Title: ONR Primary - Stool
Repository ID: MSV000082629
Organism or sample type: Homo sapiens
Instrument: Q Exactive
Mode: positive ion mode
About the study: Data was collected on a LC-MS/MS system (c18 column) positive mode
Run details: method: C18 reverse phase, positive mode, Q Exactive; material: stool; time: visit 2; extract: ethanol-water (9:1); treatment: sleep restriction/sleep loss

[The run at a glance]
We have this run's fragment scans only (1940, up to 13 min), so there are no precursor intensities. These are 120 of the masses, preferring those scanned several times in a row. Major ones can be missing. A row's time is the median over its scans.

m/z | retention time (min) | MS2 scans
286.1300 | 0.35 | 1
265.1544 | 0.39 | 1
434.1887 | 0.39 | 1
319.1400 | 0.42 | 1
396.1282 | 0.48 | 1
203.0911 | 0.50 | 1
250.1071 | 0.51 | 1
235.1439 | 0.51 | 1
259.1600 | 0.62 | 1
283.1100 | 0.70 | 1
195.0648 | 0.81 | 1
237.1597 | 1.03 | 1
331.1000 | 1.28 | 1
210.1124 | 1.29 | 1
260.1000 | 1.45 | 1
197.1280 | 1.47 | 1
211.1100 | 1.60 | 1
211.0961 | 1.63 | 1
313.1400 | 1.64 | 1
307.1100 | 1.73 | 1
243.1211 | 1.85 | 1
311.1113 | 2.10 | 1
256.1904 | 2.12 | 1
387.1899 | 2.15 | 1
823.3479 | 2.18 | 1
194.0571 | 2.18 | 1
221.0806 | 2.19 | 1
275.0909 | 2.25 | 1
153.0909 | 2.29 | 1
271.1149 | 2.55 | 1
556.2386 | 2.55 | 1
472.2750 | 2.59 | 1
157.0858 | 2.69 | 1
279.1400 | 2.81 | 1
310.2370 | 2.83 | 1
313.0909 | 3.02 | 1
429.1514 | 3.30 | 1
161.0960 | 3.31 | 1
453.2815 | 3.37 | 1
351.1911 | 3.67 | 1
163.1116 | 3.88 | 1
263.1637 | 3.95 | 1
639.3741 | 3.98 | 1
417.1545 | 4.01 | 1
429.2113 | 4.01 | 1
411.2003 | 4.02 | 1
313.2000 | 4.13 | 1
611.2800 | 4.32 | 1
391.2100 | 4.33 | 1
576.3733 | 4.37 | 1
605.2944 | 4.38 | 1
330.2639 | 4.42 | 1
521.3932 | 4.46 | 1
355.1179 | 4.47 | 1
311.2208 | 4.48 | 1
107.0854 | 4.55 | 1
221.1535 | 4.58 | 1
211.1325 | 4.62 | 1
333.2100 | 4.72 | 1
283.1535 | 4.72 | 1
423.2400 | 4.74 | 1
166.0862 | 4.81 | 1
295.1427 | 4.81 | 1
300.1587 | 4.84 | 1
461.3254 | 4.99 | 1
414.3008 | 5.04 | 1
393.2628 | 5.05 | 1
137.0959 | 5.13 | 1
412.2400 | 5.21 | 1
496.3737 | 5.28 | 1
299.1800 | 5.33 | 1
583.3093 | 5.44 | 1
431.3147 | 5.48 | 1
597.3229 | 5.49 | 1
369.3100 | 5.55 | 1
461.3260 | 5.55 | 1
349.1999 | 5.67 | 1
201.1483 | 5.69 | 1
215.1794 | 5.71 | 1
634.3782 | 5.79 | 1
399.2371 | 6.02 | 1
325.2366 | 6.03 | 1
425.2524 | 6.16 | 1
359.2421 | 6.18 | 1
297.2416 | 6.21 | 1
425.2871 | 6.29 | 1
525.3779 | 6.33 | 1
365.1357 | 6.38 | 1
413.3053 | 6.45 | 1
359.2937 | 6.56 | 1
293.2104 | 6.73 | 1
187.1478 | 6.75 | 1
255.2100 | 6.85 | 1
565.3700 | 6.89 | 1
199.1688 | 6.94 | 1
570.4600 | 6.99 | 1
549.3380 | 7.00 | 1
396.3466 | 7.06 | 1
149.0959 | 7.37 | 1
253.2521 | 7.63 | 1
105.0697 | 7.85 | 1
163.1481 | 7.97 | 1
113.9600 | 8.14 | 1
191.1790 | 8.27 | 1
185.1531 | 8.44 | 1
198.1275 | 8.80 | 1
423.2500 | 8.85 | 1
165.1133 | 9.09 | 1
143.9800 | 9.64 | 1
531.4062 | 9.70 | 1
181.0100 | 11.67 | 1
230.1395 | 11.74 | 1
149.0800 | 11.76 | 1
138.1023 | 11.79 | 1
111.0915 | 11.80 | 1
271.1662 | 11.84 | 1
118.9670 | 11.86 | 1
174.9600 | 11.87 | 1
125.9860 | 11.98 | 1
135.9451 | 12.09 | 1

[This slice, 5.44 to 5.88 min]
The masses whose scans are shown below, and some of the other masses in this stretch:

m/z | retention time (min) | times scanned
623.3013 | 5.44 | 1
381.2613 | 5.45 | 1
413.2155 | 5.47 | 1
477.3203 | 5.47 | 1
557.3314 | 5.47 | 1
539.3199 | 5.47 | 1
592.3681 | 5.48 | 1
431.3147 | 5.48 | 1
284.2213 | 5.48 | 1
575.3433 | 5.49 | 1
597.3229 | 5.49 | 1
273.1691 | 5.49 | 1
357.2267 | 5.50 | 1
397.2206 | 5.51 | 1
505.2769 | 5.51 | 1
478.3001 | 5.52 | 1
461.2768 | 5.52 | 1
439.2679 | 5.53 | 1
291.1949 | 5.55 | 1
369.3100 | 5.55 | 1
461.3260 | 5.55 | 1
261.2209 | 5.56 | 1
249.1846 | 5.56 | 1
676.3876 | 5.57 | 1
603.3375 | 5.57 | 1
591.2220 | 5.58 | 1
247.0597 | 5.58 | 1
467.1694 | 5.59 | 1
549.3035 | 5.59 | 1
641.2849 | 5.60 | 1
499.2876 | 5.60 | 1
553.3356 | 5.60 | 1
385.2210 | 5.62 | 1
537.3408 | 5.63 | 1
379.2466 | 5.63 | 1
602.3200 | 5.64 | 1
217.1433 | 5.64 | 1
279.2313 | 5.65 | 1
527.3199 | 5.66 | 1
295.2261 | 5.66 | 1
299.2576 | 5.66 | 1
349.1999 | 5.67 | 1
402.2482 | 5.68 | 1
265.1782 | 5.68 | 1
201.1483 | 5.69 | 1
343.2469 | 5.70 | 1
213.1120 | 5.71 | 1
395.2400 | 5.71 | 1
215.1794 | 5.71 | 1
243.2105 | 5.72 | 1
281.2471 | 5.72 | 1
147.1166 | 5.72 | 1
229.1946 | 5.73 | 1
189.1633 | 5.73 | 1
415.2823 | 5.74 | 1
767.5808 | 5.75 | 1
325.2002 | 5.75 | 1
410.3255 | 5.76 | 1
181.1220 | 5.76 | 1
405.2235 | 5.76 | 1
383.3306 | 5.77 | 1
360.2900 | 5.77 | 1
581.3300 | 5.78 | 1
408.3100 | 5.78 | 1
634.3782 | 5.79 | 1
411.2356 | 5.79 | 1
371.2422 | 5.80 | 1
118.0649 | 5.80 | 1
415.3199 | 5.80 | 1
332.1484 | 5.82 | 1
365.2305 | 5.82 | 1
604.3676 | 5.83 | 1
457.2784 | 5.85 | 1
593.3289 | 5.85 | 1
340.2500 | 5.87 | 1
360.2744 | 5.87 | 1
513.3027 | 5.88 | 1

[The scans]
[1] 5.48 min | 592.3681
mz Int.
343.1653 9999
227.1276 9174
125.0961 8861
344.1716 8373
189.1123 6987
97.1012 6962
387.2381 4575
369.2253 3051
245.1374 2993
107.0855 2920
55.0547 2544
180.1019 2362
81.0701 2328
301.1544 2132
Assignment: The ion is C29H54NO11+. Estimated probability 1.00.
Peak formulas, by exact mass:
  55.0547 = C4H7+
  81.0701 = C6H9+
  97.1012 = C7H13+
  107.0855 = C8H11+
  125.0961 = C8H13O+
  180.1019 = C10H14NO2+
  189.1123 = C9H17O4+
  227.1276 = C12H19O4+
  245.1374 = C12H21O5+
  344.1716 = C16H26NO7+
  387.2381 = C20H35O7+

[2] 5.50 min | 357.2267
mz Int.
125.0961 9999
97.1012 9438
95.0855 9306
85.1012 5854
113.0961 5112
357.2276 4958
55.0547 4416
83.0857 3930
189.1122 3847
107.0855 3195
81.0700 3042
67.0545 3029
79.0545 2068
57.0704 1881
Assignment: C19H33O6+; most likely C19H32O6 as [M+H]+. No structure assigned. Estimated probability 0.77.
Peak formulas, by exact mass:
  55.0547 = C4H7+
  57.0704 = C4H9+
  67.0545 = C5H7+
  79.0545 = C6H7+
  81.0700 = C6H9+
  83.0857 = C6H11+
  85.1012 = C6H13+
  95.0855 = C7H11+
  97.1012 = C7H13+
  107.0855 = C8H11+
  113.0961 = C7H13O+
  125.0961 = C8H13O+
  189.1122 = C9H17O4+
  357.2276 = C19H33O6+ precursor

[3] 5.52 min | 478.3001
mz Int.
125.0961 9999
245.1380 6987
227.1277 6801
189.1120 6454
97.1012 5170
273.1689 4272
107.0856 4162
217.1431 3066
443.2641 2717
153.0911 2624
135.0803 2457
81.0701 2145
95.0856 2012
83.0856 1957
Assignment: C23H44NO9+; most likely C23H40O9 as [M+NH4]+. No structure assigned. Estimated probability 0.80.
Peak formulas, by exact mass:
  81.0701 = C6H9+
  83.0856 = C6H11+
  95.0856 = C7H11+
  97.1012 = C7H13+
  107.0856 = C8H11+
  125.0961 = C8H13O+
  135.0803 = C9H11O+
  153.0911 = C9H13O2+
  189.1120 = C9H17O4+
  217.1431 = C11H21O4+
  227.1277 = C12H19O4+
  245.1380 = C12H21O5+
  273.1689 = C14H25O5+
  443.2641 = C23H39O8+ (H2O + NH3 lost)

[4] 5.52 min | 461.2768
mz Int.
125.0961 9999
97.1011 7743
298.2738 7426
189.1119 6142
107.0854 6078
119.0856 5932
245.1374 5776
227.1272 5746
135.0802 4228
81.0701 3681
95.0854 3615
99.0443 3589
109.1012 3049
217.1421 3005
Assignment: Fragments with one fitting formula: 135.0802 C9H11O+, 125.0961 C8H13O+, 119.0856 C9H11+, 109.1012 C8H13+, 107.0854 C8H11+, 99.0443 C5H7O2+, 97.1011 C7H13+, 95.0854 C7H11+, 81.0701 C6H9+. Candidate ion formulas, none certain: C24H37N4O5+ 0.10. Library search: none.

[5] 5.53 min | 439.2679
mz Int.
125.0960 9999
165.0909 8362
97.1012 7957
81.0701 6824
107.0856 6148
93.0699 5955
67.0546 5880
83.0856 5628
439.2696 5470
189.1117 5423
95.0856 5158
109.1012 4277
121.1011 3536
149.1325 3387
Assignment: Best ion formula, uncertain: C24H39O7+. Estimated probability 0.74.
Peak formulas, by exact mass:
  67.0546 = C5H7+
  81.0701 = C6H9+
  83.0856 = C6H11+
  93.0699 = C7H9+
  95.0856 = C7H11+
  97.1012 = C7H13+
  107.0856 = C8H11+
  109.1012 = C8H13+
  125.0960 = C8H13O+
  149.1325 = C11H17+
  165.0909 = C10H13O2+
  189.1117 = C9H17O4+
  439.2696 = C24H39O7+ precursor

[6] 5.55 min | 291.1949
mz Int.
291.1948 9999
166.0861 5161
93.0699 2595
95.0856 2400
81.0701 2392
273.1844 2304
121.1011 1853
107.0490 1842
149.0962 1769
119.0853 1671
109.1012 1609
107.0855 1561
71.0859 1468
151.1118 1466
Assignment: The ion is C18H27O3+. Estimated probability 1.00.
Peak formulas, by exact mass:
  71.0859 = C5H11+
  81.0701 = C6H9+
  93.0699 = C7H9+
  95.0856 = C7H11+
  107.0490 = C7H7O+
  107.0855 = C8H11+
  109.1012 = C8H13+
  119.0853 = C9H11+
  149.0962 = C10H13O+
  151.1118 = C10H15O+
  273.1844 = C18H25O2+ (H2O lost)
  291.1948 = C18H27O3+ precursor

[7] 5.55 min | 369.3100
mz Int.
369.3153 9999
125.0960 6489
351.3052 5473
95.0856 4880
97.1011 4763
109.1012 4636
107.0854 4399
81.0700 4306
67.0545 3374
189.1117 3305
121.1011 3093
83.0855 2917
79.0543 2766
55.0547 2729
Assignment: Fragments with one fitting formula: 125.0960 C8H13O+, 109.1012 C8H13+, 107.0854 C8H11+, 97.1011 C7H13+, 95.0856 C7H11+, 83.0855 C6H11+, 81.0700 C6H9+, 79.0543 C6H7+, 67.0545 C5H7+, 55.0547 C4H7+. No formula scored well. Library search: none.

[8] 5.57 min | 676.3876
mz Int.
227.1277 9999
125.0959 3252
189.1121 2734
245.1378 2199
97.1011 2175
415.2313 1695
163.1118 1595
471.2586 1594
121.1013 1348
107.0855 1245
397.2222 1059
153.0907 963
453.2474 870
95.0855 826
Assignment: C33H58NO13+; most likely C33H54O13 as [M+NH4]+. No structure assigned. This scan alone may not settle the call. Estimated probability 0.77.
Peak formulas, by exact mass:
  95.0855 = C7H11+
  97.1011 = C7H13+
  107.0855 = C8H11+
  125.0959 = C8H13O+
  153.0907 = C9H13O2+
  163.1118 = C11H15O+
  189.1121 = C9H17O4+
  227.1277 = C12H19O4+
  245.1378 = C12H21O5+
  397.2222 = C21H33O7+
  415.2313 = C21H35O8+
  453.2474 = C24H37O8+
  471.2586 = C24H39O9+

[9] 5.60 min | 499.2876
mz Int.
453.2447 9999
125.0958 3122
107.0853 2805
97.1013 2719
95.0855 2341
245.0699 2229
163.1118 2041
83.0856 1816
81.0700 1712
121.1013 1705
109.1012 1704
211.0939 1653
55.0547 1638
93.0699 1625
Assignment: Fragments with one fitting formula: 163.1118 C11H15O+, 125.0958 C8H13O+, 109.1012 C8H13+, 107.0853 C8H11+, 97.1013 C7H13+, 95.0855 C7H11+, 93.0699 C7H9+, 83.0856 C6H11+, 81.0700 C6H9+, 55.0547 C4H7+. Candidate ion formulas, none certain: C24H44NaO9+ 0.11. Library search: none.

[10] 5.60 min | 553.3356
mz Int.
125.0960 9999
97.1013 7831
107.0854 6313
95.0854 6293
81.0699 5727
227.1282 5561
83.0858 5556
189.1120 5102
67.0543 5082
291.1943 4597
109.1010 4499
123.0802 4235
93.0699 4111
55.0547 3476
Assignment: Candidate ion formulas, none certain: C30H49O9+ 0.78. If C30H49O9+: fragment formulas: 291.1943 C18H27O3+, 227.1282 C12H19O4+, 189.1120 C9H17O4+, 125.0960 C8H13O+, 123.0802 C8H11O+, 109.1010 C8H13+, 107.0854 C8H11+, 97.1013 C7H13+, 95.0854 C7H11+, 93.0699 C7H9+, 83.0858 C6H11+, 81.0699 C6H9+, 67.0543 C5H7+, 55.0547 C4H7+. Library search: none.

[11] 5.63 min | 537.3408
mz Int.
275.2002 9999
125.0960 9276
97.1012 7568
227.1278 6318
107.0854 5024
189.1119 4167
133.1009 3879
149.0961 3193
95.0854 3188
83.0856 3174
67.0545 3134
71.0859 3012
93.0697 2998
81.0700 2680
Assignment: Best ion formula, uncertain: C30H49O8+. This scan alone may not settle the call. Estimated probability 0.67.
Peak formulas, by exact mass:
  67.0545 = C5H7+
  71.0859 = C5H11+
  81.0700 = C6H9+
  83.0856 = C6H11+
  93.0697 = C7H9+
  95.0854 = C7H11+
  97.1012 = C7H13+
  107.0854 = C8H11+
  125.0960 = C8H13O+
  133.1009 = C10H13+
  149.0961 = C10H13O+
  189.1119 = C9H17O4+
  227.1278 = C12H19O4+
  275.2002 = C18H27O2+

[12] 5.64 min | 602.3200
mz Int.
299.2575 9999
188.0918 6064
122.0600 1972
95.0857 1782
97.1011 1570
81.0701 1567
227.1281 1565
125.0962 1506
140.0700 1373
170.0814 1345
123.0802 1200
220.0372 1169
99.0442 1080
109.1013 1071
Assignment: Best ion formula, uncertain: C26H52NO12S+. This ion alone may not settle the call. Estimated probability 0.76.
Peak formulas, by exact mass:
  81.0701 = C6H9+
  95.0857 = C7H11+
  97.1011 = C7H13+
  99.0442 = C5H7O2+
  109.1013 = C8H13+
  122.0600 = C7H8NO+
  123.0802 = C8H11O+
  125.0962 = C8H13O+
  140.0700 = C7H10NO2+
  170.0814 = C8H12NO3+
  188.0918 = C8H14NO4+
  220.0372 = C11H8O5+•
  227.1281 = C12H19O4+
  299.2575 = C18H35O3+

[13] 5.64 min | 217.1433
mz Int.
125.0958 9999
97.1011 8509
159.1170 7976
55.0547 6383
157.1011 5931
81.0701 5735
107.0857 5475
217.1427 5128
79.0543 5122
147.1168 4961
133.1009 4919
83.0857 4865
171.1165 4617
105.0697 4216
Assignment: C11H21O4+; most likely C11H20O4 as [M+H]+. No structure assigned. Estimated probability 0.90.
Peak formulas, by exact mass:
  55.0547 = C4H7+
  79.0543 = C6H7+
  81.0701 = C6H9+
  83.0857 = C6H11+
  97.1011 = C7H13+
  105.0697 = C8H9+
  107.0857 = C8H11+
  125.0958 = C8H13O+ (C3H8O3 lost)
  133.1009 = C10H13+
  217.1427 = C11H21O4+ precursor

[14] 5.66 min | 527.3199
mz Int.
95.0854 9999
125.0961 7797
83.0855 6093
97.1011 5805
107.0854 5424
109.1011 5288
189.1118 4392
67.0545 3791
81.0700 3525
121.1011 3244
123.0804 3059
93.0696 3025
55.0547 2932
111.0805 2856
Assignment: Best ion formula, uncertain: C28H47O9+. This ion alone may not settle the call. Estimated probability 0.73.
Peak formulas, by exact mass:
  55.0547 = C4H7+
  67.0545 = C5H7+
  81.0700 = C6H9+
  83.0855 = C6H11+
  93.0696 = C7H9+
  95.0854 = C7H11+
  97.1011 = C7H13+
  107.0854 = C8H11+
  109.1011 = C8H13+
  111.0805 = C7H11O+
  123.0804 = C8H11O+
  125.0961 = C8H13O+
  189.1118 = C9H17O4+

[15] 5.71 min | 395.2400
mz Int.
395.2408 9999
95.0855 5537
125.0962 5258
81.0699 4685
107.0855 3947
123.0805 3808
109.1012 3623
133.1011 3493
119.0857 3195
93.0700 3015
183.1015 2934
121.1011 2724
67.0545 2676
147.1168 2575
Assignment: Best ion formula, uncertain: C22H35O6+. Estimated probability 0.67.
Peak formulas, by exact mass:
  67.0545 = C5H7+
  81.0699 = C6H9+
  93.0700 = C7H9+
  95.0855 = C7H11+
  107.0855 = C8H11+
  109.1012 = C8H13+
  119.0857 = C9H11+
  123.0805 = C8H11O+
  125.0962 = C8H13O+
  133.1011 = C10H13+
  147.1168 = C11H15+
  183.1015 = C10H15O3+
  395.2408 = C22H35O6+ precursor
Structure candidates for C22H34O6 [M+H]+, most likely first:
  0.22 CC1(C)OC2(CCC(C)(C3CCC(C4(C)CCC(=O)O4)O3)O2)C2(C)CCC1O2
  0.78 not listed

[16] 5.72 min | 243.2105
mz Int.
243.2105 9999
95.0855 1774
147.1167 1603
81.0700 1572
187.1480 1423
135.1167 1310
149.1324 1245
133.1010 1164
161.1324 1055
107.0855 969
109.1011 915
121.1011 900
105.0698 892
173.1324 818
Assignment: The ion is C18H27+. Estimated probability 1.00.
Peak formulas, by exact mass:
  81.0700 = C6H9+
  95.0855 = C7H11+
  105.0698 = C8H9+
  107.0855 = C8H11+
  109.1011 = C8H13+
  133.1010 = C10H13+
  135.1167 = C10H15+
  147.1167 = C11H15+ (C7H12 lost)
  149.1324 = C11H17+ (C7H10 lost)
  161.1324 = C12H17+ (C6H10 lost)
  173.1324 = C13H17+ (C5H10 lost)
  187.1480 = C14H19+ (C4H8 lost)
  243.2105 = C18H27+ precursor

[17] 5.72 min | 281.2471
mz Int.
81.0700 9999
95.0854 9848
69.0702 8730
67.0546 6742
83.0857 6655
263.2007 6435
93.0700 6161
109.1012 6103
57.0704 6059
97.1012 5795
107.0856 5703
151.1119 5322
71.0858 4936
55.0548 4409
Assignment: Tentative: FA 18:2 (C18H32O2, [M+H]+). Alternative with the same formula: Chaulmoogric Acid.
Peak formulas, by exact mass:
  55.0548 = C4H7+
  57.0704 = C4H9+
  67.0546 = C5H7+
  69.0702 = C5H9+
  71.0858 = C5H11+
  81.0700 = C6H9+
  83.0857 = C6H11+
  93.0700 = C7H9+
  95.0854 = C7H11+
  97.1012 = C7H13+
  107.0856 = C8H11+
  109.1012 = C8H13+

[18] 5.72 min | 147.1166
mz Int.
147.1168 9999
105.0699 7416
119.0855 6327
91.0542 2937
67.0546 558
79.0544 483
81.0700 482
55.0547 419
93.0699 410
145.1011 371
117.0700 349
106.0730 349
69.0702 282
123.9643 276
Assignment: The ion is C11H15+. Estimated probability 1.00.
Peak formulas, by exact mass:
  55.0547 = C4H7+ (C7H8 lost)
  67.0546 = C5H7+ (C6H8 lost)
  79.0544 = C6H7+ (C5H8 lost)
  81.0700 = C6H9+ (C5H6 lost)
  91.0542 = C7H7+ (C4H8 lost)
  93.0699 = C7H9+ (C4H6 lost)
  105.0699 = C8H9+ (C3H6 lost)
  117.0700 = C9H9+ (C2H6 lost)
  119.0855 = C9H11+ (C2H4 lost)
  147.1168 = C11H15+ precursor

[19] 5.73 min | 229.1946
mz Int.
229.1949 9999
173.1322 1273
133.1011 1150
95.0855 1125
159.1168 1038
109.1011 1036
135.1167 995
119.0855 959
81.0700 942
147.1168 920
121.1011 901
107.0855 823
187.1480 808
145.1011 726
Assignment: The ion is C17H25+. Estimated probability 0.99.
Peak formulas, by exact mass:
  81.0700 = C6H9+
  95.0855 = C7H11+
  107.0855 = C8H11+
  109.1011 = C8H13+
  119.0855 = C9H11+
  133.1011 = C10H13+ (C7H12 lost)
  135.1167 = C10H15+ (C7H10 lost)
  145.1011 = C11H13+ (C6H12 lost)
  147.1168 = C11H15+ (C6H10 lost)
  159.1168 = C12H15+ (C5H10 lost)
  173.1322 = C13H17+ (C4H8 lost)
  187.1480 = C14H19+ (C3H6 lost)
  229.1949 = C17H25+ precursor

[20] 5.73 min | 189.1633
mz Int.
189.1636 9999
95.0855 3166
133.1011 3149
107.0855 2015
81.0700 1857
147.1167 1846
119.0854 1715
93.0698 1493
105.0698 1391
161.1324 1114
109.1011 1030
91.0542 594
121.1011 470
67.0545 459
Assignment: The ion is C14H21+. Estimated probability 1.00.
Peak formulas, by exact mass:
  67.0545 = C5H7+
  81.0700 = C6H9+
  91.0542 = C7H7+ (C7H14 lost)
  93.0698 = C7H9+ (C7H12 lost)
  95.0855 = C7H11+ (C7H10 lost)
  105.0698 = C8H9+ (C6H12 lost)
  107.0855 = C8H11+ (C6H10 lost)
  109.1011 = C8H13+ (C6H8 lost)
  119.0854 = C9H11+ (C5H10 lost)
  133.1011 = C10H13+ (C4H8 lost)
  147.1167 = C11H15+ (C3H6 lost)
  161.1324 = C12H17+ (C2H4 lost)
  189.1636 = C14H21+ precursor

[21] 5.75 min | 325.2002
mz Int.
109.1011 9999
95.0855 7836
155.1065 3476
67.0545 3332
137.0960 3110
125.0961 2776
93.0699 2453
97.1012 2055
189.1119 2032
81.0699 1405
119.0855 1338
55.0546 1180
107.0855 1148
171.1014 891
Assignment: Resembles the [M+H-H2O]+ spectrum of FA 18:3;O2 (m/z 293.2111); the precursor differs by +O2. Ion formula C18H29O5+. The link is tentative.
Peak formulas, by exact mass:
  55.0546 = C4H7+
  67.0545 = C5H7+
  81.0699 = C6H9+
  93.0699 = C7H9+
  95.0855 = C7H11+
  97.1012 = C7H13+
  107.0855 = C8H11+
  109.1011 = C8H13+
  119.0855 = C9H11+
  125.0961 = C8H13O+
  137.0960 = C9H13O+
  155.1065 = C9H15O2+

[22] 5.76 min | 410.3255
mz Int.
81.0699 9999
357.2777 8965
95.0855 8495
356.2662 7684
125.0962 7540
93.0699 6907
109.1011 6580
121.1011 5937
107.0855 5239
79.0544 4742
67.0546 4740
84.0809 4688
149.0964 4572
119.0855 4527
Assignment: The ion is C24H44NO4+. Estimated probability 0.99.
Peak formulas, by exact mass:
  67.0546 = C5H7+
  79.0544 = C6H7+
  81.0699 = C6H9+
  93.0699 = C7H9+
  95.0855 = C7H11+
  107.0855 = C8H11+
  109.1011 = C8H13+
  119.0855 = C9H11+
  125.0962 = C8H13O+
  149.0964 = C10H13O+
  357.2777 = C24H37O2+ (2 H2O + NH3 lost)

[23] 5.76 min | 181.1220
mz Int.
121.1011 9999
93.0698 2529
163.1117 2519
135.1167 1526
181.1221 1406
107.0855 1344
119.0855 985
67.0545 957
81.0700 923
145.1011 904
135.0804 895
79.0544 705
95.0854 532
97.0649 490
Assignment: The ion is C11H17O2+. Estimated probability 1.00.
Peak formulas, by exact mass:
  67.0545 = C5H7+
  79.0544 = C6H7+
  81.0700 = C6H9+
  93.0698 = C7H9+ (C4H8O2 lost)
  95.0854 = C7H11+ (C4H6O2 lost)
  97.0649 = C6H9O+ (C5H8O lost)
  107.0855 = C8H11+ (C3H6O2 lost)
  119.0855 = C9H11+ (C2H6O2 lost)
  135.0804 = C9H11O+ (C2H6O lost)
  135.1167 = C10H15+ (CH2O2 lost)
  145.1011 = C11H13+ (2 H2O lost)
  163.1117 = C11H15O+ (H2O lost)
  181.1221 = C11H17O2+ precursor

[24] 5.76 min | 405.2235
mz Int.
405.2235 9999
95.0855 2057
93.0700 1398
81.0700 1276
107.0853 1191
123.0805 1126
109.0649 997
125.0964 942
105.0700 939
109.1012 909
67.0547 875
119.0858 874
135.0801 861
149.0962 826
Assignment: Level 3: related to the [M+Na]+ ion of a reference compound, CC(=O)OC1C(O)C(C)(O)C(C=CC(=O)O)C2(C)CCCC(C)(C)C12, with +C2H4 (+28.0313 Da). Likely C21H34O6, observed as [M+Na]+. The link is tentative.
Peak formulas, by exact mass:
  67.0547 = C5H7+
  81.0700 = C6H9+
  93.0700 = C7H9+
  95.0855 = C7H11+
  105.0700 = C8H9+
  107.0853 = C8H11+
  109.0649 = C7H9O+
  109.1012 = C8H13+
  119.0858 = C9H11+
  123.0805 = C8H11O+
  125.0964 = C8H13O+
  135.0801 = C9H11O+
  149.0962 = C10H13O+
  405.2235 = C21H34NaO6+ precursor

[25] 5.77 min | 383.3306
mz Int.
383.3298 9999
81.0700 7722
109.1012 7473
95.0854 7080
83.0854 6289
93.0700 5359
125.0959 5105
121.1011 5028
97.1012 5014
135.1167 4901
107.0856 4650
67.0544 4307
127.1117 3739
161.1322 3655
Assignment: The ion is C27H43O+. Estimated probability 1.00.
Peak formulas, by exact mass:
  67.0544 = C5H7+
  81.0700 = C6H9+
  83.0854 = C6H11+
  93.0700 = C7H9+
  95.0854 = C7H11+
  97.1012 = C7H13+
  107.0856 = C8H11+
  109.1012 = C8H13+
  125.0959 = C8H13O+
  127.1117 = C8H15O+
  135.1167 = C10H15+
  161.1322 = C12H17+
  383.3298 = C27H43O+ precursor

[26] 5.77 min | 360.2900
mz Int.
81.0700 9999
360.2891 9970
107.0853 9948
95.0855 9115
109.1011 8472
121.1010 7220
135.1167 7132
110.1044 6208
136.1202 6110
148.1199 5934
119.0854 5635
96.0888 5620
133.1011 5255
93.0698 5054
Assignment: Fragments with one fitting formula: 135.1167 C10H15+, 133.1011 C10H13+, 119.0854 C9H11+, 109.1011 C8H13+, 107.0853 C8H11+, 95.0855 C7H11+, 93.0698 C7H9+, 81.0700 C6H9+. Candidate ion formulas, none certain: C23H38NO2+ 0.17. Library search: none.

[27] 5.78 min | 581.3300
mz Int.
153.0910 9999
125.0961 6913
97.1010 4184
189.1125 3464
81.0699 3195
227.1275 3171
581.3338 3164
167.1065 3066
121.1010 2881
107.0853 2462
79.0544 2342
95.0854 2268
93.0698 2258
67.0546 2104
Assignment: Fragments with one fitting formula: 125.0961 C8H13O+, 107.0853 C8H11+, 97.1010 C7H13+, 95.0854 C7H11+, 93.0698 C7H9+, 81.0699 C6H9+, 79.0544 C6H7+, 67.0546 C5H7+. Candidate ion formulas, none certain: C31H49O10+ 0.46. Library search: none.

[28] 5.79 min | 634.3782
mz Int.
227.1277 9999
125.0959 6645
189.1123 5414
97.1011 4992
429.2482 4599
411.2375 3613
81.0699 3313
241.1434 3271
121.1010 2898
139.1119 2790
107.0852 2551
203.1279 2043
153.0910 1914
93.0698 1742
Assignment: Best ion formula, uncertain: C31H56NO12+.
Peak formulas, by exact mass:
  81.0699 = C6H9+
  93.0698 = C7H9+
  97.1011 = C7H13+
  107.0852 = C8H11+
  125.0959 = C8H13O+
  139.1119 = C9H15O+
  153.0910 = C9H13O2+
  189.1123 = C9H17O4+
  203.1279 = C10H19O4+
  227.1277 = C12H19O4+
  241.1434 = C13H21O4+
  411.2375 = C22H35O7+
  429.2482 = C22H37O8+

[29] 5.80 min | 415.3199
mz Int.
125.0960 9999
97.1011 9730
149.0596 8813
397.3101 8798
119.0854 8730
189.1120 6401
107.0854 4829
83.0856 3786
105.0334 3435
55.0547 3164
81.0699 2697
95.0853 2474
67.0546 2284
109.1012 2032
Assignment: The ion is C27H43O3+. Estimated probability 1.00.
Peak formulas, by exact mass:
  55.0547 = C4H7+
  67.0546 = C5H7+
  81.0699 = C6H9+
  83.0856 = C6H11+
  95.0853 = C7H11+
  97.1011 = C7H13+
  105.0334 = C7H5O+
  107.0854 = C8H11+
  109.1012 = C8H13+
  119.0854 = C9H11+
  125.0960 = C8H13O+
  149.0596 = C9H9O2+
  397.3101 = C27H41O2+ (H2O lost)

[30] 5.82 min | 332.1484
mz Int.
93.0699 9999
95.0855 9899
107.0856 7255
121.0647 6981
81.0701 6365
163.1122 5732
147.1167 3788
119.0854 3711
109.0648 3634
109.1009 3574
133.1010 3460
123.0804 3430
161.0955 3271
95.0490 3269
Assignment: C18H22NO5+; most likely C18H21NO5 as [M+H]+. No structure assigned. This scan alone may not settle the call. Estimated probability 0.71.
Peak formulas, by exact mass:
  81.0701 = C6H9+
  93.0699 = C7H9+
  95.0490 = C6H7O+
  95.0855 = C7H11+
  107.0856 = C8H11+
  109.0648 = C7H9O+
  109.1009 = C8H13+
  119.0854 = C9H11+
  121.0647 = C8H9O+
  123.0804 = C8H11O+
  133.1010 = C10H13+
  147.1167 = C11H15+
  161.0955 = C11H13O+
  163.1122 = C11H15O+

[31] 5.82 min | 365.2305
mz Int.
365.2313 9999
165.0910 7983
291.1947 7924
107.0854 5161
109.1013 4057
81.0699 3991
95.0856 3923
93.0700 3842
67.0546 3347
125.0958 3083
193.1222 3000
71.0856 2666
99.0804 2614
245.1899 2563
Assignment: The ion is C21H33O5+. Estimated probability 0.98.
Peak formulas, by exact mass:
  67.0546 = C5H7+
  71.0856 = C5H11+
  81.0699 = C6H9+
  93.0700 = C7H9+
  95.0856 = C7H11+
  99.0804 = C6H11O+
  107.0854 = C8H11+
  109.1013 = C8H13+
  125.0958 = C8H13O+
  165.0910 = C10H13O2+
  193.1222 = C12H17O2+
  245.1899 = C17H25O+
  291.1947 = C18H27O3+ (C3H6O2 lost)
  365.2313 = C21H33O5+ precursor

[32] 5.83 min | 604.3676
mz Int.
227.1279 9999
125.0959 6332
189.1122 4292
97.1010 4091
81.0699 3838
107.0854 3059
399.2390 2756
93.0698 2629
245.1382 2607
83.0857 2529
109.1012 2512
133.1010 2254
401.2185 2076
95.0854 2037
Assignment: C30H54NO11+; most likely C30H50O11 as [M+NH4]+. No structure assigned. Estimated probability 0.96.
Peak formulas, by exact mass:
  81.0699 = C6H9+
  83.0857 = C6H11+
  93.0698 = C7H9+
  95.0854 = C7H11+
  97.1010 = C7H13+
  107.0854 = C8H11+
  109.1012 = C8H13+
  125.0959 = C8H13O+
  133.1010 = C10H13+
  189.1122 = C9H17O4+
  227.1279 = C12H19O4+
  245.1382 = C12H21O5+
  399.2390 = C21H35O7+

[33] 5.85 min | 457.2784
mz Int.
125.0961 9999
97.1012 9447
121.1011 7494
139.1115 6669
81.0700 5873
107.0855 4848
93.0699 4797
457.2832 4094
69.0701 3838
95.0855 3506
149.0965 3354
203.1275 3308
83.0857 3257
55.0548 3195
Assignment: Level 3: related to the [M+H]+ ion of Sterebin A, CC(=O)C=CC1C(C)(O)C(O)C(O)C2C(C)(C)CCCC21C, with +C6H10O4 (+146.0579 Da). So [M+H]+ of C24H40O8. The link is tentative.
Peak formulas, by exact mass:
  55.0548 = C4H7+
  69.0701 = C5H9+
  81.0700 = C6H9+
  83.0857 = C6H11+
  93.0699 = C7H9+
  95.0855 = C7H11+
  97.1012 = C7H13+
  107.0855 = C8H11+
  125.0961 = C8H13O+
  149.0965 = C10H13O+
  203.1275 = C10H19O4+
  457.2832 = C24H41O8+ precursor

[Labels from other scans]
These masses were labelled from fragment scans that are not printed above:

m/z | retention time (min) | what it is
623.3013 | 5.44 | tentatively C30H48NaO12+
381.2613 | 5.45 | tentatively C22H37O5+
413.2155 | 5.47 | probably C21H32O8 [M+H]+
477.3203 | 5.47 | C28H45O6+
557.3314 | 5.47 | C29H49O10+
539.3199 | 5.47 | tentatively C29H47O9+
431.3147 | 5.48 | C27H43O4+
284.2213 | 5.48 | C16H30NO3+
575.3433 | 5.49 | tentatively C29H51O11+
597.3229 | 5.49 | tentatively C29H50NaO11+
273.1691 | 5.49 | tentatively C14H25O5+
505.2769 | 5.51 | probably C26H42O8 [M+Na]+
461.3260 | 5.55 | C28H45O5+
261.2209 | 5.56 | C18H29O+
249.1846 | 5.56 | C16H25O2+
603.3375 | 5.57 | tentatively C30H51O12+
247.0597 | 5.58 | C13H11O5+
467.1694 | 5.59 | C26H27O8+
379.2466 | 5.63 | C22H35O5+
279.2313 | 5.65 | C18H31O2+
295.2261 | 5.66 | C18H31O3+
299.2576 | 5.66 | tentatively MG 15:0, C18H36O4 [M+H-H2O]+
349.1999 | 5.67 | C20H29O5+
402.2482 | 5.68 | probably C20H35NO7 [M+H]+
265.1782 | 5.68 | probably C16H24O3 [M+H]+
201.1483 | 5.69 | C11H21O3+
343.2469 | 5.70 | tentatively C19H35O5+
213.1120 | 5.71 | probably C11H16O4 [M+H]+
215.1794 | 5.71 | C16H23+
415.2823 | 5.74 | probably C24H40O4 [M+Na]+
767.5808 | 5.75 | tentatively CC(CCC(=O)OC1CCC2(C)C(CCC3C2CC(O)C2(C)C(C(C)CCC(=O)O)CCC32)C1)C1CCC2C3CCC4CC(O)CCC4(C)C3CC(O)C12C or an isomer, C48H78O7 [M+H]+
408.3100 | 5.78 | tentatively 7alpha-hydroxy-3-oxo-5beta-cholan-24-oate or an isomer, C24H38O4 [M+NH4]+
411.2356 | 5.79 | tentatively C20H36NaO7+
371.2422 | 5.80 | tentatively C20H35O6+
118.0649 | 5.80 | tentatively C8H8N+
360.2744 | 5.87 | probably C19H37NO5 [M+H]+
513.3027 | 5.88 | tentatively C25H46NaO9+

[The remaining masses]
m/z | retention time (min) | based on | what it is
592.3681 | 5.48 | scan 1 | C29H54NO11+
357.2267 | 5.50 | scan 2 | probably C19H32O6 [M+H]+
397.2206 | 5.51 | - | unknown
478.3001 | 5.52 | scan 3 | probably C23H40O9 [M+NH4]+
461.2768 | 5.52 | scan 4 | unknown
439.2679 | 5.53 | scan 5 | tentatively C24H39O7+
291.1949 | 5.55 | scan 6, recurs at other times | C18H27O3+ (perhaps background, or a peak's tail)
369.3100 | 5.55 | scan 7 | unknown
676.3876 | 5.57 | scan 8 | probably C33H54O13 [M+NH4]+
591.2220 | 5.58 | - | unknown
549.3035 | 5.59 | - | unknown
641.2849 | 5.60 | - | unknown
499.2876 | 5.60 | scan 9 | unknown
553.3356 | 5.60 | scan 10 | unknown
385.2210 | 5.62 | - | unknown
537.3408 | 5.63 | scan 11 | tentatively C30H49O8+
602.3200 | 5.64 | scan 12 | tentatively C26H52NO12S+
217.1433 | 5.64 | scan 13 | probably C11H20O4 [M+H]+
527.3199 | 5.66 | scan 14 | tentatively C28H47O9+
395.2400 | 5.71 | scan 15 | tentatively C22H35O6+
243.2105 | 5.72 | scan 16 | C18H27+
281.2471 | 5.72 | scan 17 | tentatively FA 18:2 or an isomer, C18H32O2 [M+H]+
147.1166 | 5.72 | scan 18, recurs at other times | C11H15+ (perhaps background, or a peak's tail)
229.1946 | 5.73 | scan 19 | C17H25+
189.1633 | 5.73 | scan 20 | C14H21+
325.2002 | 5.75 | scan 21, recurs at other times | C18H29O5+ (perhaps background, or a peak's tail)
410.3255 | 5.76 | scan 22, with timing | probably [M+NH4]+ of the molecule that gives 415.2823 (C24H40O4)
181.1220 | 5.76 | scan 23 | C11H17O2+
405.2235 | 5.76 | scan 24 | probably C21H34O6 [M+Na]+
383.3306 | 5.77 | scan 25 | C27H43O+
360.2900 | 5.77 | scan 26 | unknown
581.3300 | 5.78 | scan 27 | unknown
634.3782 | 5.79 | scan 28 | tentatively C31H56NO12+
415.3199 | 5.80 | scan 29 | C27H43O3+
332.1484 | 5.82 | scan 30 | probably C18H21NO5 [M+H]+
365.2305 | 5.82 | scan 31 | C21H33O5+
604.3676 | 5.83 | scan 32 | probably C30H50O11 [M+NH4]+
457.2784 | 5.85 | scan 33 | probably C24H40O8 [M+H]+
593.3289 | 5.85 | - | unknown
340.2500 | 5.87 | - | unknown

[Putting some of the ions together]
- At 5.74 min, 2 masses probably come from one molecule, C24H40O4: 415.2823 [M+Na]+ and 410.3255 [M+NH4]+.